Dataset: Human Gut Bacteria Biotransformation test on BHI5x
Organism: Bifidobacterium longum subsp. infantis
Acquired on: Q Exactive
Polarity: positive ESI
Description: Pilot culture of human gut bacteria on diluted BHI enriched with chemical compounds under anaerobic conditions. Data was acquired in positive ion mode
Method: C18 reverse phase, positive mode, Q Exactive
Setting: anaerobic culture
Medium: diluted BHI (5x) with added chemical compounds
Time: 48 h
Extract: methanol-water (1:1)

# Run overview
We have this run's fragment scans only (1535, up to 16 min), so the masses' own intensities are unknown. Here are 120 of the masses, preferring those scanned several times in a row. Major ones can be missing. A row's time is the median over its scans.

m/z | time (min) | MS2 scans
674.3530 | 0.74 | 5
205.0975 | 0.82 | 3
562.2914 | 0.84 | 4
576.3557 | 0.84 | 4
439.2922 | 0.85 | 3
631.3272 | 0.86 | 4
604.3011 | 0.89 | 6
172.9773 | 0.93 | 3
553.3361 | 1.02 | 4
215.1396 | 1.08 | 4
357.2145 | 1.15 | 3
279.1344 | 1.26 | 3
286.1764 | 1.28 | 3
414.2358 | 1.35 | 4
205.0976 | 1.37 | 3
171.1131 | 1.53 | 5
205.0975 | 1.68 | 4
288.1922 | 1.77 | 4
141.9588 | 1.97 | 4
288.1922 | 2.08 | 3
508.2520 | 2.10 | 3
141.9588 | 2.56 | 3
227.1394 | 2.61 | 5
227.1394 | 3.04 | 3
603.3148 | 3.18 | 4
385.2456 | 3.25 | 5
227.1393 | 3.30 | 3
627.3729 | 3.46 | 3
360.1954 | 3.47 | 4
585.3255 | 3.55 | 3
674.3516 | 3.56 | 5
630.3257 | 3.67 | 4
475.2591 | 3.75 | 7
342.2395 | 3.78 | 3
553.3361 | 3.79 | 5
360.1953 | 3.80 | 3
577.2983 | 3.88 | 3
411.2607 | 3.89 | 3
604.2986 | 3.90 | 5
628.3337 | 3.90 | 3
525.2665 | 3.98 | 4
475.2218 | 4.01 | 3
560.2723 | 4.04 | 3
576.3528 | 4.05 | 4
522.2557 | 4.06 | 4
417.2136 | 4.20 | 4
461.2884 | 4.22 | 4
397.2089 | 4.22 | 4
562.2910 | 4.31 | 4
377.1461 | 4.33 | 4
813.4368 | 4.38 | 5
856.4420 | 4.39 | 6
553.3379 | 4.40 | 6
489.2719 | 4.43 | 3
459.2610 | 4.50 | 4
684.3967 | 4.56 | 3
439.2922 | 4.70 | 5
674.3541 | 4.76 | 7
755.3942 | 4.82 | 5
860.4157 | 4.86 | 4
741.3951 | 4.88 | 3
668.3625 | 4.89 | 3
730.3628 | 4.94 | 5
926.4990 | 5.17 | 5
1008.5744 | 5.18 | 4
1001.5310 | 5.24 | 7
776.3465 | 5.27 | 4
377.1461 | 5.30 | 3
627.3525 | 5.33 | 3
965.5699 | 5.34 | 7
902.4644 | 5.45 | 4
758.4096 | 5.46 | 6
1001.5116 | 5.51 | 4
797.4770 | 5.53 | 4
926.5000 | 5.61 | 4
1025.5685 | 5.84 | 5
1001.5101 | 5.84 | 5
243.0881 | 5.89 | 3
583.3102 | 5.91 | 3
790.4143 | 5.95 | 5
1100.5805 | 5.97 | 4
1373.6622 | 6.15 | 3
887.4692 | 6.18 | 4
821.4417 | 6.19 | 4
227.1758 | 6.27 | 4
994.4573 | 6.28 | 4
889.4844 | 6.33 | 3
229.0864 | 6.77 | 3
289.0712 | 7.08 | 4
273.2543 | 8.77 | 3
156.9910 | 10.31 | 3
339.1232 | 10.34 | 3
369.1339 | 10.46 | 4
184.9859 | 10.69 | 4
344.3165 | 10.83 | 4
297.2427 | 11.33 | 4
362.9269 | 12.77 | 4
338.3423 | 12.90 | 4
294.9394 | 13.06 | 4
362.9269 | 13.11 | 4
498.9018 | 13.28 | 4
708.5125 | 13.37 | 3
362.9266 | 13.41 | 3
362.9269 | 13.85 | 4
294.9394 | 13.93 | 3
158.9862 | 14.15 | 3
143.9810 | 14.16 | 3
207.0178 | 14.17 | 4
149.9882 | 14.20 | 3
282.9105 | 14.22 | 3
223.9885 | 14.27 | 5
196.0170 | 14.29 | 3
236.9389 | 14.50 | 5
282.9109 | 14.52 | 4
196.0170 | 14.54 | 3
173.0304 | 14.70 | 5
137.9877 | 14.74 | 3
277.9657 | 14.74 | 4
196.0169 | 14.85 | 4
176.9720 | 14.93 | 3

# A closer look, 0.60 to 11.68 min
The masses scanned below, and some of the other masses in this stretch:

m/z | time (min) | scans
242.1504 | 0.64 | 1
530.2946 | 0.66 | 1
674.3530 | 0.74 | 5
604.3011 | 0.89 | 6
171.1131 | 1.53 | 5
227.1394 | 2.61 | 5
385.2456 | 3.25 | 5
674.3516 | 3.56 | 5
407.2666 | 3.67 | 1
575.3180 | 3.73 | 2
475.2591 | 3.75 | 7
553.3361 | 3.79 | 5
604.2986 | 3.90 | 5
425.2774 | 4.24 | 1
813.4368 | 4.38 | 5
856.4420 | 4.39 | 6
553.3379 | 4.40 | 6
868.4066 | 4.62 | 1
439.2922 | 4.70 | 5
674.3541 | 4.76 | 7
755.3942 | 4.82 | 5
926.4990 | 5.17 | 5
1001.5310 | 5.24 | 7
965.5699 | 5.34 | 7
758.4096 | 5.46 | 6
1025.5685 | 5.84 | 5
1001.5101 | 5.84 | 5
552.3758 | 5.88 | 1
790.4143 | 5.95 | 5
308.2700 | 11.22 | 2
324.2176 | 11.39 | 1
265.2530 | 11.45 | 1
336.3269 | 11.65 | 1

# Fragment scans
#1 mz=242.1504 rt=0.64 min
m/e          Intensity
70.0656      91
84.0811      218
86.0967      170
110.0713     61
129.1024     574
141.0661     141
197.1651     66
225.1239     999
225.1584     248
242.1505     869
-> Ion C11H20N3O3+, likely [M+H]+ of C11H19N3O3; structure open.
Candidates for C11H19N3O3 [M+H]+, with the chance of each:
- CC(C)CC1NC(=O)C(CCC(N)=O)NC1=O 0.48
- NCCCCC1NC(=O)C2CC(O)CN2C1=O (in silico) 0.03
- something else 0.49
Peak formulas, by exact mass:
- m/z 242.1505 precursor
- m/z 225.1239 C11H17N2O3+ loss of NH3
- m/z 141.0661 C6H9N2O2+
- m/z 129.1024 C6H13N2O+
- m/z 110.0713 C5H8N3+
- m/z 86.0967 C5H12N+
- m/z 84.0811 C5H10N+
- m/z 70.0656 C4H8N+

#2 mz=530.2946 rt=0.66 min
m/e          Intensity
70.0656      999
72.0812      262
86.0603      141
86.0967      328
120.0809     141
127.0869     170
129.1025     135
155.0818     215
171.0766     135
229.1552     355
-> Level 4: C28H37F2N5O3 | [M+H]+.
Peak formulas, by exact mass:
- m/z 229.1552 C11H21N2O3+
- m/z 171.0766 C7H11N2O3+
- m/z 155.0818 C7H11N2O2+
- m/z 129.1025 C6H13N2O+
- m/z 127.0869 C6H11N2O+
- m/z 120.0809 C8H10N+
- m/z 86.0967 C5H12N+
- m/z 86.0603 C4H8NO+
- m/z 72.0812 C4H10N+
- m/z 70.0656 C4H8N+

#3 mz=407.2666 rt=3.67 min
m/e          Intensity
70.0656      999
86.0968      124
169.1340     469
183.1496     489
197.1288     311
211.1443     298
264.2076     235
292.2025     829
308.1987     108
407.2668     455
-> Ion formula C21H35N4O4+; adduct and structure open.
Peak formulas, by exact mass:
- m/z 407.2668 precursor
- m/z 308.1987 C18H28O4+•
- m/z 292.2025 C16H26N3O2+
- m/z 264.2076 C15H26N3O+
- m/z 211.1443 C11H19N2O2+
- m/z 197.1288 C10H17N2O2+
- m/z 183.1496 C10H19N2O+
- m/z 169.1340 C9H17N2O+
- m/z 86.0968 C5H12N+
- m/z 70.0656 C4H8N+

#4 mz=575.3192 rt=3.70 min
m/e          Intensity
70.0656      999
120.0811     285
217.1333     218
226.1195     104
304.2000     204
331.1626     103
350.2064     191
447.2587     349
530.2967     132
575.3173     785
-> Ion C26H44N6NaO7+, likely [M+Na]+ of C26H44N6O7; structure open.
Candidates for C26H44N6O7 [M+Na]+, with the chance of each:
- CC(C)CC(N)C(=O)N1CCCC1C(=O)NC(C(=O)N1CCCC1C(=O)NC(CCC(N)=O)C(=O)O)C(C)C 0.30
- CCC(C)C(N)C(=O)N1CCCC1C(=O)NC(C(=O)N1CCCC1C(=O)NC(CCC(N)=O)C(=O)O)C(C)C (in silico) 0.05
- something else 0.65
Peak formulas, by exact mass:
- m/z 575.3173 precursor
- m/z 530.2967 C25H41N5NaO6+ loss of CH3NO
- m/z 447.2587 C21H36N4NaO5+
- m/z 350.2064 C16H29N3NaO4+
- m/z 304.2000 C15H27N3NaO2+
- m/z 226.1195 C10H16N3O3+
- m/z 217.1333 C13H17N2O+
- m/z 120.0811 C8H10N+
- m/z 70.0656 C4H8N+

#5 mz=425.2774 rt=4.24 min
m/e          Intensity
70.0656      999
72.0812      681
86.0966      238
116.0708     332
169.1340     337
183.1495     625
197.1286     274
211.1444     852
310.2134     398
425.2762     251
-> Ion C21H37N4O5+, likely [M+H]+ of C21H36N4O5; structure open.
Candidates for C21H36N4O5 [M+H]+, with the chance of each:
- CC(C)CC(N)C(=O)N1CCCC1C(=O)NC(C(=O)N1CCCC1C(=O)O)C(C)C (in silico) 0.11
- CCC(C)C(N)C(=O)N1CCCC1C(=O)NC(C(=O)N1CCCC1C(=O)O)C(C)C (in silico) 0.03
- something else 0.86
Peak formulas, by exact mass:
- m/z 425.2762 precursor
- m/z 310.2134 C16H28N3O3+
- m/z 211.1444 C11H19N2O2+
- m/z 197.1286 C10H17N2O2+
- m/z 183.1495 C10H19N2O+
- m/z 169.1340 C9H17N2O+
- m/z 116.0708 C5H10NO2+
- m/z 86.0966 C5H12N+
- m/z 72.0812 C4H10N+
- m/z 70.0656 C4H8N+

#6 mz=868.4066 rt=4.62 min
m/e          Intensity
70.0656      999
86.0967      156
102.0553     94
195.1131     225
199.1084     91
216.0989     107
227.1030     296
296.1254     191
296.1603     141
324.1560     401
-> Ion formula C37H58N9O15+; adduct and structure open.
Peak formulas, by exact mass:
- m/z 324.1560 C15H22N3O5+
- m/z 296.1603 C14H22N3O4+
- m/z 227.1030 C10H15N2O4+
- m/z 199.1084 C9H15N2O3+
- m/z 195.1131 C10H15N2O2+
- m/z 102.0553 C4H8NO2+
- m/z 86.0967 C5H12N+
- m/z 70.0656 C4H8N+

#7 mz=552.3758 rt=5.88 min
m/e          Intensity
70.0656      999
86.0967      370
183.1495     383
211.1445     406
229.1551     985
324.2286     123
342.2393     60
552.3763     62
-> Ion C28H50N5O6+, likely [M+H]+ of C28H49N5O6; structure open.
Candidates for C28H49N5O6 [M+H]+, with the chance of each:
- CC(C)CC(N)C(=O)N1CCCC1C(=O)NC(CC(C)C)C(=O)N1CCCC1C(=O)NC(CC(C)C)C(=O)O 0.22
- CCC(C)C(N)C(=O)N1CCCC1C(=O)NC(C(=O)N1CCCC1C(=O)NC(C(=O)O)C(C)CC)C(C)CC (in silico) 0.14
- something else 0.64
Peak formulas, by exact mass:
- m/z 552.3763 precursor
- m/z 342.2393 C17H32N3O4+
- m/z 324.2286 C17H30N3O3+
- m/z 229.1551 C11H21N2O3+
- m/z 211.1445 C11H19N2O2+
- m/z 183.1495 C10H19N2O+
- m/z 86.0967 C5H12N+
- m/z 70.0656 C4H8N+

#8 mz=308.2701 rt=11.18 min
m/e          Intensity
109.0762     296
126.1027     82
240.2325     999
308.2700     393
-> Ion C18H34N3O+, likely [M+H]+ of C18H33N3O; structure open. Class: Fatty Acyls.
Candidates for C18H33N3O [M+H]+, with the chance of each:
- CCCCCCCCCCCC(=O)NCCCn1cccn1 (in silico) 0.15
- N-(3-imidazol-1-ylpropyl)dodecanamide, CCCCCCCCCCCC(=O)NCCCn1ccnc1 0.03
- something else 0.82
Peak formulas, by exact mass:
- m/z 308.2700 precursor
- m/z 240.2325 C15H30NO+ loss of C3H4N2
- m/z 126.1027 C6H12N3+
- m/z 109.0762 C6H9N2+

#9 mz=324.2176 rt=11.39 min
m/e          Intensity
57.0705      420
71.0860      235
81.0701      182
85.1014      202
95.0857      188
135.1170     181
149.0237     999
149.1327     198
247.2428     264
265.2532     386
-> Ion C18H30NO4+, likely [M+NH4]+ of C18H26O4; structure open.
Peak formulas, by exact mass:
- m/z 149.1327 C11H17+
- m/z 149.0237 C8H5O3+
- m/z 135.1170 C10H15+
- m/z 95.0857 C7H11+
- m/z 85.1014 C6H13+
- m/z 81.0701 C6H9+
- m/z 71.0860 C5H11+
- m/z 57.0705 C4H9+

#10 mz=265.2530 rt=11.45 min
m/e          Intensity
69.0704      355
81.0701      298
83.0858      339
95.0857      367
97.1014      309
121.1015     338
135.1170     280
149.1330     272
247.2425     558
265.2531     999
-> Ion formula C18H33O+; adduct and structure open. Class: Fatty Acyls.
Peak formulas, by exact mass:
- m/z 265.2531 precursor
- m/z 247.2425 C18H31+ loss of H2O
- m/z 149.1330 C11H17+
- m/z 135.1170 C10H15+
- m/z 121.1015 C9H13+
- m/z 97.1014 C7H13+
- m/z 95.0857 C7H11+
- m/z 83.0858 C6H11+
- m/z 81.0701 C6H9+
- m/z 69.0704 C5H9+

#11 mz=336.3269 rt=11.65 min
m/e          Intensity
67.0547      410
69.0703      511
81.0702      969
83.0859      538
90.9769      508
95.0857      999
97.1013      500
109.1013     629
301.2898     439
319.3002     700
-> Ion C22H42NO+, likely [M+H]+ of C22H41NO; structure open.
Peak formulas, by exact mass:
- m/z 319.3002 C22H39O+ loss of NH3
- m/z 301.2898 C22H37+ loss of H2O + NH3
- m/z 109.1013 C8H13+
- m/z 97.1013 C7H13+
- m/z 95.0857 C7H11+
- m/z 83.0859 C6H11+
- m/z 81.0702 C6H9+
- m/z 69.0703 C5H9+
- m/z 67.0547 C5H7+

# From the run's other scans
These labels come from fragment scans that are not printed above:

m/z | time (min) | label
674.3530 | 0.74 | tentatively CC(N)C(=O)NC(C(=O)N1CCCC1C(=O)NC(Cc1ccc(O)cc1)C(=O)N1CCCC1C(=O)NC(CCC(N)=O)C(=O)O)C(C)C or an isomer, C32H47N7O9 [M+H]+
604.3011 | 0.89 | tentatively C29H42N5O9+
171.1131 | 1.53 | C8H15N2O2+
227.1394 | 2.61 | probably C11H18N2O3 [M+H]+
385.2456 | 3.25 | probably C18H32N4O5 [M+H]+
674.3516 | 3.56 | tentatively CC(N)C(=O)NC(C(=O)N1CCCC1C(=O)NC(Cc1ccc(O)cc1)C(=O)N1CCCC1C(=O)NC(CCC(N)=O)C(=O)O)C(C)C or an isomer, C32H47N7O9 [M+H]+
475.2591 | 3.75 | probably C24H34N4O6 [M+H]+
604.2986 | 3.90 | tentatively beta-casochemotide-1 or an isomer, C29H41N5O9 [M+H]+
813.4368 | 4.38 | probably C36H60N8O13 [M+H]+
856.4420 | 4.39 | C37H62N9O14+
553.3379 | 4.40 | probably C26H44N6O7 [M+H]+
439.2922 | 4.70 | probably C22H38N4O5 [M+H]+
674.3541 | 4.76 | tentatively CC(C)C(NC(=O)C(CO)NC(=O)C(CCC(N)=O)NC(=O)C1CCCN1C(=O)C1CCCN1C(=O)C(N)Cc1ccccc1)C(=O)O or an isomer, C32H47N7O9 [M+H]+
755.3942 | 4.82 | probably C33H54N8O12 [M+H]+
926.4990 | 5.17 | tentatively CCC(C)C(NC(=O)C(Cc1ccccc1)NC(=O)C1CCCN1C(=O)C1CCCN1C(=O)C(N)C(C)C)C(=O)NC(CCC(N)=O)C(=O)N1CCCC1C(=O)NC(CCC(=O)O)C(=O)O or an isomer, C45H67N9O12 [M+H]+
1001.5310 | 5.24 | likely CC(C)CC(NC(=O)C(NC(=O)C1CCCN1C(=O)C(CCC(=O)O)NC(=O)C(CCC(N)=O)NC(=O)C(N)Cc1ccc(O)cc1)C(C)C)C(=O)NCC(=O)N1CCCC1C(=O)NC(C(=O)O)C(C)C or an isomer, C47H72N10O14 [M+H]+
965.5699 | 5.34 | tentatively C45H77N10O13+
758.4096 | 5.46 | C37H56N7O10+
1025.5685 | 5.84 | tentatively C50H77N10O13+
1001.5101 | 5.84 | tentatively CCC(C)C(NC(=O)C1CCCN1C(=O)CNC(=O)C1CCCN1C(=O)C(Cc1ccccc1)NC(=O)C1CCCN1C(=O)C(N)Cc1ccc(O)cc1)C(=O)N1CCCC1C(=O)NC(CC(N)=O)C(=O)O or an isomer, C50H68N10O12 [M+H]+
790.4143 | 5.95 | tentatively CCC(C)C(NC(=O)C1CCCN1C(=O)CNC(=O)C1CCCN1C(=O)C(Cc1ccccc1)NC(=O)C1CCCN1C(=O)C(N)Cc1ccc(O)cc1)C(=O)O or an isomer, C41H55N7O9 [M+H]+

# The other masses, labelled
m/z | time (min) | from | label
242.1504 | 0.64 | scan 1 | probably C11H19N3O3 [M+H]+
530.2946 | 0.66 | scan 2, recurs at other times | probably C28H37F2N5O3 [M+H]+ (perhaps background, or a peak's tail)
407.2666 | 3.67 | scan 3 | C21H35N4O4+
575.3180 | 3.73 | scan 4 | probably C26H44N6O7 [M+Na]+
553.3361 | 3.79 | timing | probably [M+H]+ of the molecule that gives 575.3180 (C26H44N6O7)
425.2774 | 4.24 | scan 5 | probably C21H36N4O5 [M+H]+
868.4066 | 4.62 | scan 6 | C37H58N9O15+
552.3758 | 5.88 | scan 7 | probably C28H49N5O6 [M+H]+
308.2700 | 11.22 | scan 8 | probably C18H33N3O [M+H]+
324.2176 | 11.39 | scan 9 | probably C18H26O4 [M+NH4]+
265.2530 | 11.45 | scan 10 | C18H33O+
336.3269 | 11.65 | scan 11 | probably C22H41NO [M+H]+

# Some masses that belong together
- At 3.73 min, 2 masses probably come from one molecule, C26H44N6O7: 575.3180 [M+Na]+ and 553.3361 [M+H]+.